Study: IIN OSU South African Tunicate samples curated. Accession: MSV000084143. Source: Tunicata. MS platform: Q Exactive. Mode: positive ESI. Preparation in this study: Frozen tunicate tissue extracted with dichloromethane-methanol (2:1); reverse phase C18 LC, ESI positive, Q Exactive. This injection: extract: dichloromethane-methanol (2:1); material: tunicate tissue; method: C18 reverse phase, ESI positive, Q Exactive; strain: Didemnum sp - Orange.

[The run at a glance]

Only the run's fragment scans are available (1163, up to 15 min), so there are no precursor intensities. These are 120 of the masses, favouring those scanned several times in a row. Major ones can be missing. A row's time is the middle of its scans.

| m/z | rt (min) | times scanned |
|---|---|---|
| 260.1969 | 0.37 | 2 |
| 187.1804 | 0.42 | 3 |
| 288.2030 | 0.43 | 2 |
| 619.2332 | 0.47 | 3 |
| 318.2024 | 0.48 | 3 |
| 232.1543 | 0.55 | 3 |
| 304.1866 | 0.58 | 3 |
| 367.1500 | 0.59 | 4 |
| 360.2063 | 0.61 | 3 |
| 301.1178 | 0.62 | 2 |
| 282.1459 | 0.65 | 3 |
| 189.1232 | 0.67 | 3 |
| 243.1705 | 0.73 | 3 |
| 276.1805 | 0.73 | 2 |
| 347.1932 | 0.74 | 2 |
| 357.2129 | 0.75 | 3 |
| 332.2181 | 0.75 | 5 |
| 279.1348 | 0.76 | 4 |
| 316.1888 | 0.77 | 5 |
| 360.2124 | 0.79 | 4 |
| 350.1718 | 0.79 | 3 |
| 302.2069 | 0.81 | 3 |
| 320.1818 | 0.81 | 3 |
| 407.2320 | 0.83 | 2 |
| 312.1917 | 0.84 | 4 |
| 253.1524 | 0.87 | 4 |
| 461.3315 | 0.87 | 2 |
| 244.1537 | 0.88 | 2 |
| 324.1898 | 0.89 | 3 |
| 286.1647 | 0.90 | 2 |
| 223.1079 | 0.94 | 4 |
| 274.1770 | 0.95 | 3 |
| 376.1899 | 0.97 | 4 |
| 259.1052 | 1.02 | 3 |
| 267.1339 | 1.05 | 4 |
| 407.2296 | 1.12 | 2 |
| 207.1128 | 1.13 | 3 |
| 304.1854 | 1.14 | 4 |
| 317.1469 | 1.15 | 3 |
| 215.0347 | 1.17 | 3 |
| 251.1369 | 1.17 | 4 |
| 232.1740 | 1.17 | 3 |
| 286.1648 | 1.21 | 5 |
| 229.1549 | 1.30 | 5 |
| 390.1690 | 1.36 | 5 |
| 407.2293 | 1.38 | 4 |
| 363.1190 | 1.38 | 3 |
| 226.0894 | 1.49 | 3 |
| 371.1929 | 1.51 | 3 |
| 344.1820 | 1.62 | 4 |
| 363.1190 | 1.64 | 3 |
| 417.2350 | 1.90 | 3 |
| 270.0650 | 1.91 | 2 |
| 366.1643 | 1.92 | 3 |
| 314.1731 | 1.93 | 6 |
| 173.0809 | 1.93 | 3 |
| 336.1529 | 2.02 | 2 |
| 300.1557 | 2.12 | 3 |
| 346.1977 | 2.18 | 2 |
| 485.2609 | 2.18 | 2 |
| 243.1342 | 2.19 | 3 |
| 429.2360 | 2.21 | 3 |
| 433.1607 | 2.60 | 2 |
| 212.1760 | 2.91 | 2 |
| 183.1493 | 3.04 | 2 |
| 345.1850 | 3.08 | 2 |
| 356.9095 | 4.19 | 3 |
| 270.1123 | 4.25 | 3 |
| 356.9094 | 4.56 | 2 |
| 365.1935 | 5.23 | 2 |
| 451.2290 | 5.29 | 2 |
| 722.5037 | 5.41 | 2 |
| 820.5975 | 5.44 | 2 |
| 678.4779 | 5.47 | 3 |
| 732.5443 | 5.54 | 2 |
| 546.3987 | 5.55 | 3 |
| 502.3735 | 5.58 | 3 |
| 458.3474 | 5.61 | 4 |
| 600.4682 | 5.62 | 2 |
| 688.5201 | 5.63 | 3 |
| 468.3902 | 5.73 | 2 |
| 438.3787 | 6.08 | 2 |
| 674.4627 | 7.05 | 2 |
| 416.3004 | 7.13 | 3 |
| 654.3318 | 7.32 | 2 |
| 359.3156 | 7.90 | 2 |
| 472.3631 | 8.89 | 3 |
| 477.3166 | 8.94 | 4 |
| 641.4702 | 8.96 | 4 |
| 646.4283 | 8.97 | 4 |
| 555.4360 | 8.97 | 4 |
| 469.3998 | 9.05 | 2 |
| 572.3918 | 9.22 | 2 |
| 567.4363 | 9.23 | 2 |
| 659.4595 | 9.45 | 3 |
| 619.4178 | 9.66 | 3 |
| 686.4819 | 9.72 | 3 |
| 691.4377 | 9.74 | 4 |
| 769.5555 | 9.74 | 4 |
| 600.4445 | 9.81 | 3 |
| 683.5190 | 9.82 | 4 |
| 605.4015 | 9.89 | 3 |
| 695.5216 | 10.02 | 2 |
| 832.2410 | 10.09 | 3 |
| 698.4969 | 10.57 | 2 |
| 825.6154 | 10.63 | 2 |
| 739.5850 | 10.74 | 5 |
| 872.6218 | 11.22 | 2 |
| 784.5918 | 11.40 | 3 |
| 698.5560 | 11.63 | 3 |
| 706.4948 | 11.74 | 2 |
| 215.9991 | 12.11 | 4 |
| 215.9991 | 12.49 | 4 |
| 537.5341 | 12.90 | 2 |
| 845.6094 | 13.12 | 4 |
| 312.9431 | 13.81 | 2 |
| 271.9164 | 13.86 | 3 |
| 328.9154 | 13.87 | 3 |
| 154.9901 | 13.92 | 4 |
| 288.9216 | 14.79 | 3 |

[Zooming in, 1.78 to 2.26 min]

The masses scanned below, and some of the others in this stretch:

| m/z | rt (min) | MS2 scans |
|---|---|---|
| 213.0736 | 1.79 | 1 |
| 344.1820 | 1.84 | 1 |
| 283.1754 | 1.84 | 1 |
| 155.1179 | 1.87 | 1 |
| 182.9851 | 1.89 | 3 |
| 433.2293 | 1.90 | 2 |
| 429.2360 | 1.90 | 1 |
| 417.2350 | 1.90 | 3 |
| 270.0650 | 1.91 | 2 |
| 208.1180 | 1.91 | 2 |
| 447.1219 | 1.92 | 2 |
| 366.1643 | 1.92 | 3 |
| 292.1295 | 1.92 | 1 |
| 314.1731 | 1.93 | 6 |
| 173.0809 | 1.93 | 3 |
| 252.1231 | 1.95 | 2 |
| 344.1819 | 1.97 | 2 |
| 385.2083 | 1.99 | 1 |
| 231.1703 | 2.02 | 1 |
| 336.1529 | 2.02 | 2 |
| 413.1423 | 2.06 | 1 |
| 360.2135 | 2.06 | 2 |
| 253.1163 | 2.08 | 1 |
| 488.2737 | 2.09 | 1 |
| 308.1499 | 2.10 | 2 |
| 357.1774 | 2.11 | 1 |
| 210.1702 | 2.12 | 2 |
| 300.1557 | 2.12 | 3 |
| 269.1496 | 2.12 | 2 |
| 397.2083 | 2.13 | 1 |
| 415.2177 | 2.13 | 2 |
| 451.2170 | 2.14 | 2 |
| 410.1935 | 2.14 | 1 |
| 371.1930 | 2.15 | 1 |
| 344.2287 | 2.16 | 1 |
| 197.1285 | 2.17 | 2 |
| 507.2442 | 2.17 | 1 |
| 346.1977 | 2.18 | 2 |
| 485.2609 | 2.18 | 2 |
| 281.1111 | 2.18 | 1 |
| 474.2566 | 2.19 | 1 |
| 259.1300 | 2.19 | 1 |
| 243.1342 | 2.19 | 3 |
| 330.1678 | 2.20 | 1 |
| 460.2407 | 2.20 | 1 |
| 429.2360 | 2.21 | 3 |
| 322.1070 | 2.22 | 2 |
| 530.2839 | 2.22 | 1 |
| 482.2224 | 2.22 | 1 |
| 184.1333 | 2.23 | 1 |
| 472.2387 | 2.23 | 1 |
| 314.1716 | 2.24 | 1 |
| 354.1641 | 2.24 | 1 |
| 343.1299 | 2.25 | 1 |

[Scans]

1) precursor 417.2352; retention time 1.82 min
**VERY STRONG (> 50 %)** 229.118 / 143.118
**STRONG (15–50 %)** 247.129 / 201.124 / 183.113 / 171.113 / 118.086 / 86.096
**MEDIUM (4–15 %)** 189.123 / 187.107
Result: Ion C18H33N4O7+, likely [M+H]+ of C18H32N4O7; structure open.
Annotated peaks:
- m/z 247.129 C10H19N2O5+
- m/z 229.118 C10H17N2O4+
- m/z 201.124 C9H17N2O3+
- m/z 189.123 C8H17N2O3+
- m/z 187.107 C8H15N2O3+
- m/z 183.113 C9H15N2O2+
- m/z 171.113 C8H15N2O2+
- m/z 143.118 C7H15N2O+
- m/z 118.086 C5H12NO2+
- m/z 86.096 C5H12N+

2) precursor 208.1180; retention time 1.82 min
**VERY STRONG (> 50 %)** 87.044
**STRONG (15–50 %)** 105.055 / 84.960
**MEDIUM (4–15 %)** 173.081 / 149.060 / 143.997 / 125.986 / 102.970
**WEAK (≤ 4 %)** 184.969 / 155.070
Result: Ion C8H18NO5+, likely [M+NH4]+ of C8H14O5; structure open.
Annotated peaks:
- m/z 173.081 C8H13O4+ (H2O + NH3 lost)
- m/z 105.055 C4H9O3+
- m/z 87.044 C4H7O2+
Structure candidates for C8H14O5 [M+NH4]+, most likely first:
- CC(O)CC(=O)OC(C)CC(=O)O 18%
- 4-hydroxybutanoyl 3-hydroxybutanoate, CC(O)CC(=O)OC(=O)CCCO 3%
- none of these 79%

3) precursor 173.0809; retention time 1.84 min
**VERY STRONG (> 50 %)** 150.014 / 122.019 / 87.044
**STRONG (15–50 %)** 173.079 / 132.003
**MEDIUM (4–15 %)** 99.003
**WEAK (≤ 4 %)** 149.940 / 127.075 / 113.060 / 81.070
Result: Ion formula probably C8H13O4+. The call may need more than this one scan. Much of the strong signal is not assigned to this ion.

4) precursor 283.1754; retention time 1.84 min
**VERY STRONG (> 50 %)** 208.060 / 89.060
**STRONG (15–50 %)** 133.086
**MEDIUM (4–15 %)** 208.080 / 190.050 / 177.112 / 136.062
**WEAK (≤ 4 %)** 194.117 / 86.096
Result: The ion is C12H27O7+. Much of the strong signal is not assigned to this ion.

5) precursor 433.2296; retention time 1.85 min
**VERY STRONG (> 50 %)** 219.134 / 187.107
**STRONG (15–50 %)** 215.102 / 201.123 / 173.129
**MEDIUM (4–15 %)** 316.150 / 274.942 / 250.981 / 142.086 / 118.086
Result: Ion C18H33N4O8+, likely [M+H]+ of C18H32N4O8; structure open. Class: Polypeptides.
Annotated peaks:
- m/z 316.150 C13H22N3O6+
- m/z 219.134 C9H19N2O4+
- m/z 215.102 C9H15N2O4+
- m/z 201.123 C9H17N2O3+
- m/z 187.107 C8H15N2O3+
- m/z 173.129 C8H17N2O2+
- m/z 142.086 C7H12NO2+
- m/z 118.086 C5H12NO2+
Structure candidates for C18H32N4O8 [M+H]+, most likely first:
- CC(C)C(NC(=O)C(NC(=O)C(NC(=O)C(N)CC(=O)O)C(C)C)C(C)O)C(=O)O (in silico) 12%
- none of these 88%

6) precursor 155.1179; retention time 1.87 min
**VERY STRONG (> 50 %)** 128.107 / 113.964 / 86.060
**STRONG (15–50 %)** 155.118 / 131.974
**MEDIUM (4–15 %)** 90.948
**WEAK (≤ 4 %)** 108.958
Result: Ion C8H15N2O+, likely [M+H]+ of C8H14N2O; structure open.
Annotated peaks:
- m/z 155.118 C8H15N2O+ precursor
- m/z 128.107 C7H14NO+ (HCN lost)
- m/z 86.060 C4H8NO+ (C4H7N lost)
Structure candidates for C8H14N2O [M+H]+, most likely first:
- 4-propan-2-ylmorpholine-3-carbonitrile, CC(C)N1CCOCC1C#N 14%
- 2-methyl-2-morpholin-4-ylpropanenitrile, CC(C)(C#N)N1CCOCC1 3%
- none of these 83%

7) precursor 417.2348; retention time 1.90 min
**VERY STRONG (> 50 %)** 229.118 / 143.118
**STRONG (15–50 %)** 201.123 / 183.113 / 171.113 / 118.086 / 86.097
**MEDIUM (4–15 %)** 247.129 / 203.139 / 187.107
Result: Ion C18H33N4O7+, likely [M+H]+ of C18H32N4O7; structure open.
Annotated peaks:
- m/z 247.129 C10H19N2O5+
- m/z 229.118 C10H17N2O4+
- m/z 203.139 C9H19N2O3+
- m/z 201.123 C9H17N2O3+
- m/z 187.107 C8H15N2O3+
- m/z 183.113 C9H15N2O2+
- m/z 171.113 C8H15N2O2+
- m/z 143.118 C7H15N2O+
- m/z 118.086 C5H12NO2+
- m/z 86.097 C5H12N+

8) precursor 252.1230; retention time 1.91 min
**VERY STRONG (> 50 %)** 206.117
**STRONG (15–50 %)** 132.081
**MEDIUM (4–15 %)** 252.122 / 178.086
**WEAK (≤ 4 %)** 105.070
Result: Ion C13H18NO4+, likely [M+H]+ of C13H17NO4; structure open. Class: Carboxylic acids and derivatives.
Annotated peaks:
- m/z 252.122 C13H18NO4+ precursor
- m/z 206.117 C12H16NO2+ (CH2O2 lost)
- m/z 178.086 C10H12NO2+ (C3H6O2 lost)
- m/z 132.081 C9H10N+
Structure candidates for C13H17NO4 [M+H]+, most likely first:
- 2-[(2-ethoxy-2-oxoethyl)amino]-3-phenylpropanoic acid, CCOC(=O)CNC(Cc1ccccc1)C(=O)O 19%
- 2-[(2-ethoxyacetyl)amino]-3-phenylpropanoic acid, CCOCC(=O)NC(Cc1ccccc1)C(=O)O 13%
- none of these 68%

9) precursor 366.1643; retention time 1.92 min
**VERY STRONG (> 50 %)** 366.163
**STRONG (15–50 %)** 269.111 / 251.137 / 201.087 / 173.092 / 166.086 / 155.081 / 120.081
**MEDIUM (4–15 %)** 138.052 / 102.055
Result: Ion formula probably C15H25N3NaO6+.
Annotated peaks:
- m/z 366.163 C15H25N3NaO6+ precursor
- m/z 269.111 C10H18N2NaO5+ (C5H7NO lost)
- m/z 251.137 C11H20N2NaO3+
- m/z 201.087 C8H13N2O4+
- m/z 173.092 C7H13N2O3+
- m/z 166.086 C9H12NO2+
- m/z 155.081 C7H11N2O2+
- m/z 138.052 C5H9NNaO2+
- m/z 120.081 C8H10N+
- m/z 102.055 C4H8NO2+

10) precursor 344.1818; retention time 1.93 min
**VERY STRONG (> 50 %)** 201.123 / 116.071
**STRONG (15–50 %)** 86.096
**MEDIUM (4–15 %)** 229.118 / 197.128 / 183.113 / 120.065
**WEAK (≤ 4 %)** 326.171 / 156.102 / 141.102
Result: Tentatively Asp-Ile-Pro, CCC(C)C(NC(=O)C(N)CC(=O)O)C(=O)N1CCCC1C(=O)O or a related isomer (C15H25N3O6, [M+H]+). Class: Carboxylic acids and derivatives.
Annotated peaks:
- m/z 229.118 C10H17N2O4+
- m/z 201.123 C9H17N2O3+
- m/z 197.128 C10H17N2O2+
- m/z 183.113 C9H15N2O2+
- m/z 120.065 C4H10NO3+
- m/z 116.071 C5H10NO2+
- m/z 86.096 C5H12N+

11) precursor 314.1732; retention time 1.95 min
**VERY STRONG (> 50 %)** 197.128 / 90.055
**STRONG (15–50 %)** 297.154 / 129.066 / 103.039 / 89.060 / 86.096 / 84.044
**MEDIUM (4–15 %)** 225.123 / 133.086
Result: Ion formula probably C14H24N3O5+. This scan alone may not settle the call.
Annotated peaks:
- m/z 225.123 C11H17N2O3+ (C3H7NO2 lost)
- m/z 197.128 C10H17N2O2+
- m/z 133.086 C6H13O3+
- m/z 129.066 C5H9N2O2+
- m/z 103.039 C4H7O3+
- m/z 90.055 C3H8NO2+
- m/z 89.060 C4H9O2+
- m/z 86.096 C5H12N+
- m/z 84.044 C4H6NO+

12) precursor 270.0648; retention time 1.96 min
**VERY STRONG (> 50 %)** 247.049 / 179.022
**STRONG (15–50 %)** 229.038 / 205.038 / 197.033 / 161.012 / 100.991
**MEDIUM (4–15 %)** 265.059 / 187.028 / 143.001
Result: Likely calcium adduct ion: CaC10H16NO5+.

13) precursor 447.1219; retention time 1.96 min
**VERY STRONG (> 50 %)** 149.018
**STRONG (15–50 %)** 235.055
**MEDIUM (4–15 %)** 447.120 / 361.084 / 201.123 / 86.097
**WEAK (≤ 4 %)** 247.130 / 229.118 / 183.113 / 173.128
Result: By mass alone: 86.097 C5H12N+. Tentative formulas, best first: C21H23N2O7S+, score 0.21.

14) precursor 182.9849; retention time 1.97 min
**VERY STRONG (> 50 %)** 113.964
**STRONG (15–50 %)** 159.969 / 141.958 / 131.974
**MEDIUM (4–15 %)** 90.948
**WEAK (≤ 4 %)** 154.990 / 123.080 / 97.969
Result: Reads as inorganic or metal-containing ion.

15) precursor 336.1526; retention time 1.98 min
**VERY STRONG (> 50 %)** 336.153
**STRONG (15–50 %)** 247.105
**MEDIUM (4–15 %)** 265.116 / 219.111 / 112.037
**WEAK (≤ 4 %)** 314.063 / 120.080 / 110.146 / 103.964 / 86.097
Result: Ion C14H23N3NaO5+, likely [M+Na]+ of C14H23N3O5; structure open.
Annotated peaks:
- m/z 336.153 C14H23N3NaO5+ precursor
- m/z 265.116 C11H18N2NaO4+ (C3H5NO lost)
- m/z 247.105 C11H16N2NaO3+ (C3H7NO2 lost)
- m/z 219.111 C10H16N2NaO2+
- m/z 120.080 C8H10N+
- m/z 112.037 C3H7NNaO2+
- m/z 86.097 C5H12N+

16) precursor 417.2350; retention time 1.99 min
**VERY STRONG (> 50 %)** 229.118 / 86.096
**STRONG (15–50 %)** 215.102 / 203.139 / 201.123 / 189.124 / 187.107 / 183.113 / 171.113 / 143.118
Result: Ion C18H33N4O7+, likely [M+H]+ of C18H32N4O7; structure open. This scan alone may not settle the call.
Annotated peaks:
- m/z 229.118 C10H17N2O4+
- m/z 215.102 C9H15N2O4+
- m/z 203.139 C9H19N2O3+
- m/z 201.123 C9H17N2O3+
- m/z 189.124 C8H17N2O3+
- m/z 187.107 C8H15N2O3+
- m/z 183.113 C9H15N2O2+
- m/z 171.113 C8H15N2O2+
- m/z 143.118 C7H15N2O+
- m/z 86.096 C5H12N+

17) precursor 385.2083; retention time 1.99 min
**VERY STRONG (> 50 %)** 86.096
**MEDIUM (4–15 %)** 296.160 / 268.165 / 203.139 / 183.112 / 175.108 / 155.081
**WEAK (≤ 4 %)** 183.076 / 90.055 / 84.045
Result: Ion formula probably C17H29N4O6+.
Annotated peaks:
- m/z 296.160 C14H22N3O4+ (C3H7NO2 lost)
- m/z 268.165 C13H22N3O3+
- m/z 203.139 C9H19N2O3+
- m/z 183.112 C9H15N2O2+
- m/z 175.108 C7H15N2O3+
- m/z 155.081 C7H11N2O2+
- m/z 86.096 C5H12N+

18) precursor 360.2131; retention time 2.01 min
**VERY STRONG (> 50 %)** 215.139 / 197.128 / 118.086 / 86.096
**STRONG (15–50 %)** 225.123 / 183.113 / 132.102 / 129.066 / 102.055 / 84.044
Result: Ion C16H30N3O6+, likely [M+H]+ of C16H29N3O6; structure open.
Annotated peaks:
- m/z 225.123 C11H17N2O3+
- m/z 215.139 C10H19N2O3+
- m/z 197.128 C10H17N2O2+
- m/z 183.113 C9H15N2O2+
- m/z 132.102 C6H14NO2+
- m/z 129.066 C5H9N2O2+
- m/z 118.086 C5H12NO2+
- m/z 102.055 C4H8NO2+
- m/z 86.096 C5H12N+
- m/z 84.044 C4H6NO+
Structure candidates for C16H29N3O6 [M+H]+, most likely first:
- Glu-Leu-Val, CC(C)CC(NC(=O)C(N)CCC(=O)O)C(=O)NC(C(=O)O)C(C)C 20%
- Glu-Ile-Val, CCC(C)C(NC(=O)C(N)CCC(=O)O)C(=O)NC(C(=O)O)C(C)C 7%
- none of these 73%

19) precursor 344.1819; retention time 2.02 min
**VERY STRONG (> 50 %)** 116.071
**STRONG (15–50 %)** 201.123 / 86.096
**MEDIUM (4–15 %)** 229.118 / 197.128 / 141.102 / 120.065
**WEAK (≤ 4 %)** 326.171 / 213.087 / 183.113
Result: Tentatively Asp-Ile-Pro, CCC(C)C(NC(=O)C(N)CC(=O)O)C(=O)N1CCCC1C(=O)O or a related isomer (C15H25N3O6, [M+H]+).
Annotated peaks:
- m/z 229.118 C10H17N2O4+
- m/z 201.123 C9H17N2O3+
- m/z 197.128 C10H17N2O2+
- m/z 141.102 C7H13N2O+
- m/z 120.065 C4H10NO3+
- m/z 116.071 C5H10NO2+
- m/z 86.096 C5H12N+

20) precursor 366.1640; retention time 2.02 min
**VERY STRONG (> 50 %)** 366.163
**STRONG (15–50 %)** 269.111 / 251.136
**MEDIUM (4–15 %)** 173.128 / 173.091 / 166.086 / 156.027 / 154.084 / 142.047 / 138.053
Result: Appears at about the same time as scan 10, and together they fit one molecule, C15H25N3O6, as [M+H]+ there and [M+Na]+ here. The ion is then C15H25N3NaO6+.
Annotated peaks:
- m/z 366.163 C15H25N3NaO6+ precursor
- m/z 269.111 C10H18N2NaO5+ (C5H7NO lost)
- m/z 251.136 C11H20N2NaO3+
- m/z 173.128 C8H17N2O2+
- m/z 173.091 C7H13N2O3+
- m/z 166.086 C9H12NO2+
- m/z 156.027 C4H7NNaO4+
- m/z 154.084 C6H13NNaO2+
- m/z 142.047 C4H9NNaO3+
- m/z 138.053 C5H9NNaO2+

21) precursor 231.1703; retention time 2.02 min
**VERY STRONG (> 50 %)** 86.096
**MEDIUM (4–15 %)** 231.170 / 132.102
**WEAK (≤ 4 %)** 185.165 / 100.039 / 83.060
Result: Tentatively H-Ile-Val-OH, CCC(C)C(N)C(=O)NC(C(=O)O)C(C)C or a related isomer (C11H22N2O3, [M+H]+). Class: Carboxylic acids and derivatives.
Annotated peaks:
- m/z 231.170 C11H23N2O3+ precursor
- m/z 132.102 C6H14NO2+ (C5H9NO lost)
- m/z 86.096 C5H12N+
Structure candidates for C11H22N2O3 [M+H]+, most likely first:
- H-Ile-Val-OH, CCC(C)C(N)C(=O)NC(C(=O)O)C(C)C 25%
- Leucylvaline, CC(C)CC(N)C(=O)NC(C(=O)O)C(C)C 6%
- none of these 69%

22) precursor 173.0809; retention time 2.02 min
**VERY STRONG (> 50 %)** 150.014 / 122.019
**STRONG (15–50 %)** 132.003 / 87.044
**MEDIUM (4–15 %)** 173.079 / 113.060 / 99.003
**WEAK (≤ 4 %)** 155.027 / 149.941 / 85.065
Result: Ion formula probably C8H13O4+. The call may need more than this one scan. Much of the strong signal is not assigned to this ion.

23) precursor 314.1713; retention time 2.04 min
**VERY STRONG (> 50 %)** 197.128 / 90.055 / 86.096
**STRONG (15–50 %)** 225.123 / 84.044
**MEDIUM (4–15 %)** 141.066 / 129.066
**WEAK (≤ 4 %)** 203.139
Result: The ion is C14H24N3O5+.
Annotated peaks:
- m/z 225.123 C11H17N2O3+ (C3H7NO2 lost)
- m/z 197.128 C10H17N2O2+
- m/z 141.066 C6H9N2O2+
- m/z 129.066 C5H9N2O2+
- m/z 90.055 C3H8NO2+
- m/z 86.096 C5H12N+
- m/z 84.044 C4H6NO+

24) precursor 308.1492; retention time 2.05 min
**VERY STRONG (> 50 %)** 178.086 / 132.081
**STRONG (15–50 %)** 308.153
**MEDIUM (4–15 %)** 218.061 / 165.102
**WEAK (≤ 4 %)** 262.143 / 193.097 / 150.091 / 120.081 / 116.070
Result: Ion C16H22NO5+, likely [M+H]+ of C16H21NO5; structure open.
Annotated peaks:
- m/z 178.086 C10H12NO2+
- m/z 132.081 C9H10N+

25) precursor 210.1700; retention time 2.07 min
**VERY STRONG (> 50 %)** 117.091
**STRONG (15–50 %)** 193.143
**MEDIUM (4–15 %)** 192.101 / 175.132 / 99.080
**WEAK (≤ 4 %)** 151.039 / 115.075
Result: Ion C9H24NO4+, likely [M+NH4]+ of C9H20O4; structure open. Class: Organooxygen compounds.
Annotated peaks:
- m/z 193.143 C9H21O4+ (NH3 lost)
- m/z 175.132 C9H19O3+ (H2O + NH3 lost)
- m/z 117.091 C6H13O2+
- m/z 99.080 C6H11O+
Structure candidates for C9H20O4 [M+NH4]+, most likely first:
- 1-[2-(2-hydroxypropoxy)propoxy]propan-2-ol, CC(O)COCC(C)OCC(C)O 12%
- 3-[3-(3-hydroxypropoxy)propoxy]propan-1-ol, OCCCOCCCOCCCO 8%
- none of these 80%

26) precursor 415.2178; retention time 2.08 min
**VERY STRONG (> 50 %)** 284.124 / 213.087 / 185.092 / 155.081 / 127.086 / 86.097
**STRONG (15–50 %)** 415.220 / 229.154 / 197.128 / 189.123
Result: Ion C18H31N4O7+, likely [M+H]+ of C18H30N4O7; structure open.
Annotated peaks:
- m/z 415.220 C18H31N4O7+ precursor
- m/z 284.124 C12H18N3O5+
- m/z 229.154 C11H21N2O3+
- m/z 213.087 C9H13N2O4+
- m/z 197.128 C10H17N2O2+
- m/z 189.123 C8H17N2O3+
- m/z 185.092 C8H13N2O3+
- m/z 155.081 C7H11N2O2+
- m/z 127.086 C6H11N2O+
- m/z 86.097 C5H12N+

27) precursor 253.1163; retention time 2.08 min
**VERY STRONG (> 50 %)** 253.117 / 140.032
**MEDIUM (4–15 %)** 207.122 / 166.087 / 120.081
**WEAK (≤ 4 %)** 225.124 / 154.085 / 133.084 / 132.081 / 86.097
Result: Ion formula probably C10H18N2NaO4+.
Annotated peaks:
- m/z 253.117 C10H18N2NaO4+ precursor
- m/z 166.087 C9H12NO2+
- m/z 154.085 C6H13NNaO2+ (C4H5NO2 lost)
- m/z 140.032 C4H7NNaO3+
- m/z 132.081 C9H10N+
- m/z 120.081 C8H10N+

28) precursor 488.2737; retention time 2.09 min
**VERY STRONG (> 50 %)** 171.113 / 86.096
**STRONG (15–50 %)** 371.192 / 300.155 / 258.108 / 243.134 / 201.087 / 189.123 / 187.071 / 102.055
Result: By mass alone: 102.055 C4H8NO2+, 86.096 C5H12N+. Commonly read as 86.096 (leucine or isoleucine immonium), though other structures fit.

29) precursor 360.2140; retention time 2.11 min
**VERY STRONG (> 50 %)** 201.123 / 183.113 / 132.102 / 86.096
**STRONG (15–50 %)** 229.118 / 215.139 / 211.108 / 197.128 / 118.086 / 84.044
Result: Tentatively Glu-Val-Leu, CC(C)CC(NC(=O)C(NC(=O)C(N)CCC(=O)O)C(C)C)C(=O)O or a related isomer (C16H29N3O6, [M+H]+).
Annotated peaks:
- m/z 229.118 C10H17N2O4+
- m/z 215.139 C10H19N2O3+
- m/z 211.108 C10H15N2O3+
- m/z 201.123 C9H17N2O3+
- m/z 197.128 C10H17N2O2+
- m/z 183.113 C9H15N2O2+
- m/z 132.102 C6H14NO2+
- m/z 118.086 C5H12NO2+
- m/z 86.096 C5H12N+
- m/z 84.044 C4H6NO+
Structure candidates for C16H29N3O6 [M+H]+, most likely first:
- Glu-Val-Leu, CC(C)CC(NC(=O)C(NC(=O)C(N)CCC(=O)O)C(C)C)C(=O)O 36%
- Glu-Val-Ile, CCC(C)C(NC(=O)C(NC(=O)C(N)CCC(=O)O)C(C)C)C(=O)O 5%
- none of these 59%

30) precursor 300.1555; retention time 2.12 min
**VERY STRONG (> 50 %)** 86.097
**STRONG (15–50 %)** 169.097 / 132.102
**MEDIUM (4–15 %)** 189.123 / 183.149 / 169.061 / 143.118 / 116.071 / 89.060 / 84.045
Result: Ion C13H22N3O5+, likely [M+H]+ of C13H21N3O5; structure open.
Annotated peaks:
- m/z 189.123 C8H17N2O3+
- m/z 183.149 C10H19N2O+
- m/z 169.097 C8H13N2O2+
- m/z 169.061 C7H9N2O3+
- m/z 143.118 C7H15N2O+
- m/z 132.102 C6H14NO2+
- m/z 116.071 C5H10NO2+
- m/z 89.060 C4H9O2+
- m/z 86.097 C5H12N+
- m/z 84.045 C4H6NO+
Structure candidates for C13H21N3O5 [M+H]+, most likely first:
- CC(C)CC(NC(=O)CNC(=O)C1CCC(=O)N1)C(=O)O (in silico) 15%
- none of these 85%

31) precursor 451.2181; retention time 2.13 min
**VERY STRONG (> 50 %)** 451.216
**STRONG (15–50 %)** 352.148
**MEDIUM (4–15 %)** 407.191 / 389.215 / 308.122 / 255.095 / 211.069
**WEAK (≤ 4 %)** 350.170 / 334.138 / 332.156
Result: Ion formula probably C19H32N4NaO7+.
Annotated peaks:
- m/z 451.216 C19H32N4NaO7+ precursor
- m/z 389.215 C18H30N4NaO4+ (CH2O3 lost)
- m/z 352.148 C14H23N3NaO6+ (C5H9NO lost)
- m/z 332.156 C15H23N3NaO4+
- m/z 308.122 C12H19N3NaO5+
- m/z 255.095 C9H16N2NaO5+
- m/z 211.069 C7H12N2NaO4+

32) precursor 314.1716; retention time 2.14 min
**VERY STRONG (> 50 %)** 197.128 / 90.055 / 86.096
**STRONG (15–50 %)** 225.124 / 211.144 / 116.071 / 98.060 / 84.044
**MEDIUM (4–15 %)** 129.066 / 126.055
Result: The ion is C14H24N3O5+.
Annotated peaks:
- m/z 225.124 C11H17N2O3+ (C3H7NO2 lost)
- m/z 211.144 C11H19N2O2+
- m/z 197.128 C10H17N2O2+
- m/z 129.066 C5H9N2O2+
- m/z 126.055 C6H8NO2+
- m/z 116.071 C5H10NO2+
- m/z 98.060 C5H8NO+
- m/z 90.055 C3H8NO2+
- m/z 86.096 C5H12N+
- m/z 84.044 C4H6NO+

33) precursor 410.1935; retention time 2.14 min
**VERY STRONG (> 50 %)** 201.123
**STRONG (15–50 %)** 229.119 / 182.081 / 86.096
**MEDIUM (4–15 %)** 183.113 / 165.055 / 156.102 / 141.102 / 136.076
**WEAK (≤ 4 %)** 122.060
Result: Tentatively Asp-Ile-Tyr, CCC(C)C(NC(=O)C(N)CC(=O)O)C(=O)NC(Cc1ccc(O)cc1)C(=O)O or a related isomer (C19H27N3O7, [M+H]+).
Annotated peaks:
- m/z 229.119 C10H17N2O4+
- m/z 201.123 C9H17N2O3+
- m/z 183.113 C9H15N2O2+
- m/z 182.081 C9H12NO3+
- m/z 165.055 C9H9O3+
- m/z 156.102 C8H14NO2+
- m/z 141.102 C7H13N2O+
- m/z 136.076 C8H10NO+
- m/z 86.096 C5H12N+
Structure candidates for C19H27N3O7 [M+H]+, most likely first:
- Asp-Ile-Tyr, CCC(C)C(NC(=O)C(N)CC(=O)O)C(=O)NC(Cc1ccc(O)cc1)C(=O)O 32%
- Asp-Leu-Tyr, CC(C)CC(NC(=O)C(N)CC(=O)O)C(=O)NC(Cc1ccc(O)cc1)C(=O)O 8%
- none of these 60%

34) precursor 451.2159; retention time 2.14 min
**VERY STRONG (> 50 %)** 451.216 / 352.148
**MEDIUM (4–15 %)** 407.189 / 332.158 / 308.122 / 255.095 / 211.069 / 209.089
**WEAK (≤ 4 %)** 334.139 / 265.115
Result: Ion formula probably C19H32N4NaO7+.
Annotated peaks:
- m/z 451.216 C19H32N4NaO7+ precursor
- m/z 407.189 C17H28N4NaO6+ (C2H4O lost)
- m/z 352.148 C14H23N3NaO6+ (C5H9NO lost)
- m/z 255.095 C9H16N2NaO5+
- m/z 211.069 C7H12N2NaO4+
- m/z 209.089 C8H14N2NaO3+

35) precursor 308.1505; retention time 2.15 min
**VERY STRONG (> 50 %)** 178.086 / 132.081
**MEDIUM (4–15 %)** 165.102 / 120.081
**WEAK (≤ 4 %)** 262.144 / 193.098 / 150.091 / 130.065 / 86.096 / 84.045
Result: Ion C16H22NO5+, likely [M+H]+ of C16H21NO5; structure open. Class: Carboxylic acids and derivatives.
Annotated peaks:
- m/z 178.086 C10H12NO2+
- m/z 132.081 C9H10N+
- m/z 120.081 C8H10N+

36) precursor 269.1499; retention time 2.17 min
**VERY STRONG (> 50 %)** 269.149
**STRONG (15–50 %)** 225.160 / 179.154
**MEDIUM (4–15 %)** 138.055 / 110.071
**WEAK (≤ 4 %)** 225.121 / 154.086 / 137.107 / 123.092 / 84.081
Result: Ion C13H21N2O4+, likely [M+H]+ of C13H20N2O4; structure open.
Annotated peaks:
- m/z 269.149 C13H21N2O4+ precursor
- m/z 225.160 C12H21N2O2+ (CO2 lost)
- m/z 179.154 C11H19N2+ (C2H2O4 lost)
- m/z 138.055 C7H8NO2+
- m/z 137.107 C8H13N2+
- m/z 123.092 C7H11N2+
- m/z 84.081 C5H10N+

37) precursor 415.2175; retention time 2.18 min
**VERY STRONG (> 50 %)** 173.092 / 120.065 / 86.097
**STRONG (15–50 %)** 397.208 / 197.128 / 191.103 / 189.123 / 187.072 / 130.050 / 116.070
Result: Ion C18H31N4O7+, likely [M+H]+ of C18H30N4O7; structure open.
Annotated peaks:
- m/z 397.208 C18H29N4O6+ (H2O lost)
- m/z 197.128 C10H17N2O2+
- m/z 191.103 C7H15N2O4+
- m/z 189.123 C8H17N2O3+
- m/z 187.072 C7H11N2O4+
- m/z 173.092 C7H13N2O3+
- m/z 130.050 C5H8NO3+
- m/z 120.065 C4H10NO3+
- m/z 116.070 C5H10NO2+
- m/z 86.097 C5H12N+

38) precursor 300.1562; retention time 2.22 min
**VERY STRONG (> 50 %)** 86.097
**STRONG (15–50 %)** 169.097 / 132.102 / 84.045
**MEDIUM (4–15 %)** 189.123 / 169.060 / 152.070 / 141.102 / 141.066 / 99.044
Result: Ion C13H22N3O5+, likely [M+H]+ of C13H21N3O5; structure open.
Annotated peaks:
- m/z 189.123 C8H17N2O3+
- m/z 169.097 C8H13N2O2+
- m/z 169.060 C7H9N2O3+
- m/z 152.070 C8H10NO2+
- m/z 141.102 C7H13N2O+
- m/z 141.066 C6H9N2O2+
- m/z 132.102 C6H14NO2+
- m/z 99.044 C5H7O2+
- m/z 86.097 C5H12N+
- m/z 84.045 C4H6NO+
Structure candidates for C13H21N3O5 [M+H]+, most likely first:
- CC(C)CC(NC(=O)CNC(=O)C1CCC(=O)N1)C(=O)O (in silico) 15%
- none of these 85%

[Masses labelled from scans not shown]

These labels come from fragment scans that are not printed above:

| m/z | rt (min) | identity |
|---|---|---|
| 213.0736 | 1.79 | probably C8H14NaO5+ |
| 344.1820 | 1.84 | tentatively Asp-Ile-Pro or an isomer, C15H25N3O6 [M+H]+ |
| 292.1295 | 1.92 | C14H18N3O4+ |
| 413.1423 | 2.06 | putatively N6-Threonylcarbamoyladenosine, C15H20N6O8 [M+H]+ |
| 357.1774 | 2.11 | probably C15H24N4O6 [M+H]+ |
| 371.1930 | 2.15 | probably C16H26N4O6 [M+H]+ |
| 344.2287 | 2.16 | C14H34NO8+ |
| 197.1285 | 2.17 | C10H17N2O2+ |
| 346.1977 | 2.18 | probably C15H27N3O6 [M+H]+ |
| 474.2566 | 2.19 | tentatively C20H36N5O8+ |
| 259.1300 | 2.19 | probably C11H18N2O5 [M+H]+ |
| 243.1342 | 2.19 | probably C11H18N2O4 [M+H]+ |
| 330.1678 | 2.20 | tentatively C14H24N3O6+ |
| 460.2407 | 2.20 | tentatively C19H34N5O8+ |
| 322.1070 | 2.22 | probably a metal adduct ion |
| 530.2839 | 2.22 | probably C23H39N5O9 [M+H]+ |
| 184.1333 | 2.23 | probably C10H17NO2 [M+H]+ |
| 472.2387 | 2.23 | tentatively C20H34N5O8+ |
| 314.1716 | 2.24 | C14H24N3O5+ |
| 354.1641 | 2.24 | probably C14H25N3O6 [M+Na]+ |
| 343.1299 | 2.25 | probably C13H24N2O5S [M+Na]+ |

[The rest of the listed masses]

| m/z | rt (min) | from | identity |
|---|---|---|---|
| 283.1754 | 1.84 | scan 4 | probably C12H27O7+ (the spectrum may be mixed) |
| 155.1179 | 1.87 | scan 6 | probably C8H14N2O [M+H]+ |
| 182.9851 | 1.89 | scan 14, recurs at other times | probably an inorganic or metal-containing ion (perhaps background, or a peak's tail) |
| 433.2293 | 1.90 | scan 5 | probably C18H32N4O8 [M+H]+ |
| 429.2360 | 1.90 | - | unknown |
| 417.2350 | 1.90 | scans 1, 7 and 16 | probably C18H32N4O7 [M+H]+ |
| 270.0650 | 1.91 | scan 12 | probably a calcium adduct ion |
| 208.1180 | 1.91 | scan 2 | probably C8H14O5 [M+NH4]+ |
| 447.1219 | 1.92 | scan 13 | unknown |
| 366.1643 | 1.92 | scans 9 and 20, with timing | probably [M+Na]+ of the molecule that gives 344.1819 (tentatively Asp-Ile-Pro or an isomer) |
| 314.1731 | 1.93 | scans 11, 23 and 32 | tentatively C14H24N3O5+ |
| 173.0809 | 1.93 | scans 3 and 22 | tentatively C8H13O4+ (the spectrum may be mixed) |
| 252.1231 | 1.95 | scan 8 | probably C13H17NO4 [M+H]+ |
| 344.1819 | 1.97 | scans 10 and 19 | tentatively Asp-Ile-Pro or an isomer, C15H25N3O6 [M+H]+ |
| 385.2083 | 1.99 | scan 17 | tentatively C17H29N4O6+ |
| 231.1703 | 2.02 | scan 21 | tentatively H-Ile-Val-OH or an isomer, C11H22N2O3 [M+H]+ |
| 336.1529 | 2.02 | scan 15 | probably C14H23N3O5 [M+Na]+ |
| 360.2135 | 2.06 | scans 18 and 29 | tentatively Glu-Val-Leu or an isomer, C16H29N3O6 [M+H]+ |
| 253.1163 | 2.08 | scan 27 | tentatively C10H18N2NaO4+ |
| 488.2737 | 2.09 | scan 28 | unknown |
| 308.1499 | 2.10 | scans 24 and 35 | probably C16H21NO5 [M+H]+ |
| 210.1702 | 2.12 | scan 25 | probably C9H20O4 [M+NH4]+ |
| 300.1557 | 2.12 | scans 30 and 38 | probably C13H21N3O5 [M+H]+ |
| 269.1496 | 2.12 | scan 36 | probably C13H20N2O4 [M+H]+ |
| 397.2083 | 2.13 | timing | probably [M+H-H2O]+ of the molecule that gives 415.2177 (C18H30N4O7) |
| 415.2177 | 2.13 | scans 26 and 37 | probably C18H30N4O7 [M+H]+ |
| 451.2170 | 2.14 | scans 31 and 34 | tentatively C19H32N4NaO7+ |
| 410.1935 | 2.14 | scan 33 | tentatively Asp-Ile-Tyr or an isomer, C19H27N3O7 [M+H]+ |
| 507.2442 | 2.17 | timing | probably [2M+Na]+ of the molecule that gives 243.1342 (C11H18N2O4) |
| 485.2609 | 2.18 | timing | probably [2M+H]+ of the molecule that gives 243.1342 (C11H18N2O4) |
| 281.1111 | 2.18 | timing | probably [M+Na]+ of the molecule that gives 259.1300 (C11H18N2O5) |
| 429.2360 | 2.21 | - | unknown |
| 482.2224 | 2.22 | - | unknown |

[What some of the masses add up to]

- At 1.97 min, 2 masses probably come from one molecule, tentatively Asp-Ile-Pro or an isomer (C15H25N3O6): 344.1819 [M+H]+ and 366.1643 [M+Na]+.
- At 2.13 min, 2 masses probably come from one molecule, C18H30N4O7: 415.2177 [M+H]+ and 397.2083 [M+H-H2O]+.
- At 2.19 min, 2 masses probably come from one molecule, C11H18N2O5: 259.1300 [M+H]+ and 281.1111 [M+Na]+.
- At 2.19 min, 3 masses probably come from one molecule, C11H18N2O4: 243.1342 [M+H]+, 485.2609 [2M+H]+ and 507.2442 [2M+Na]+.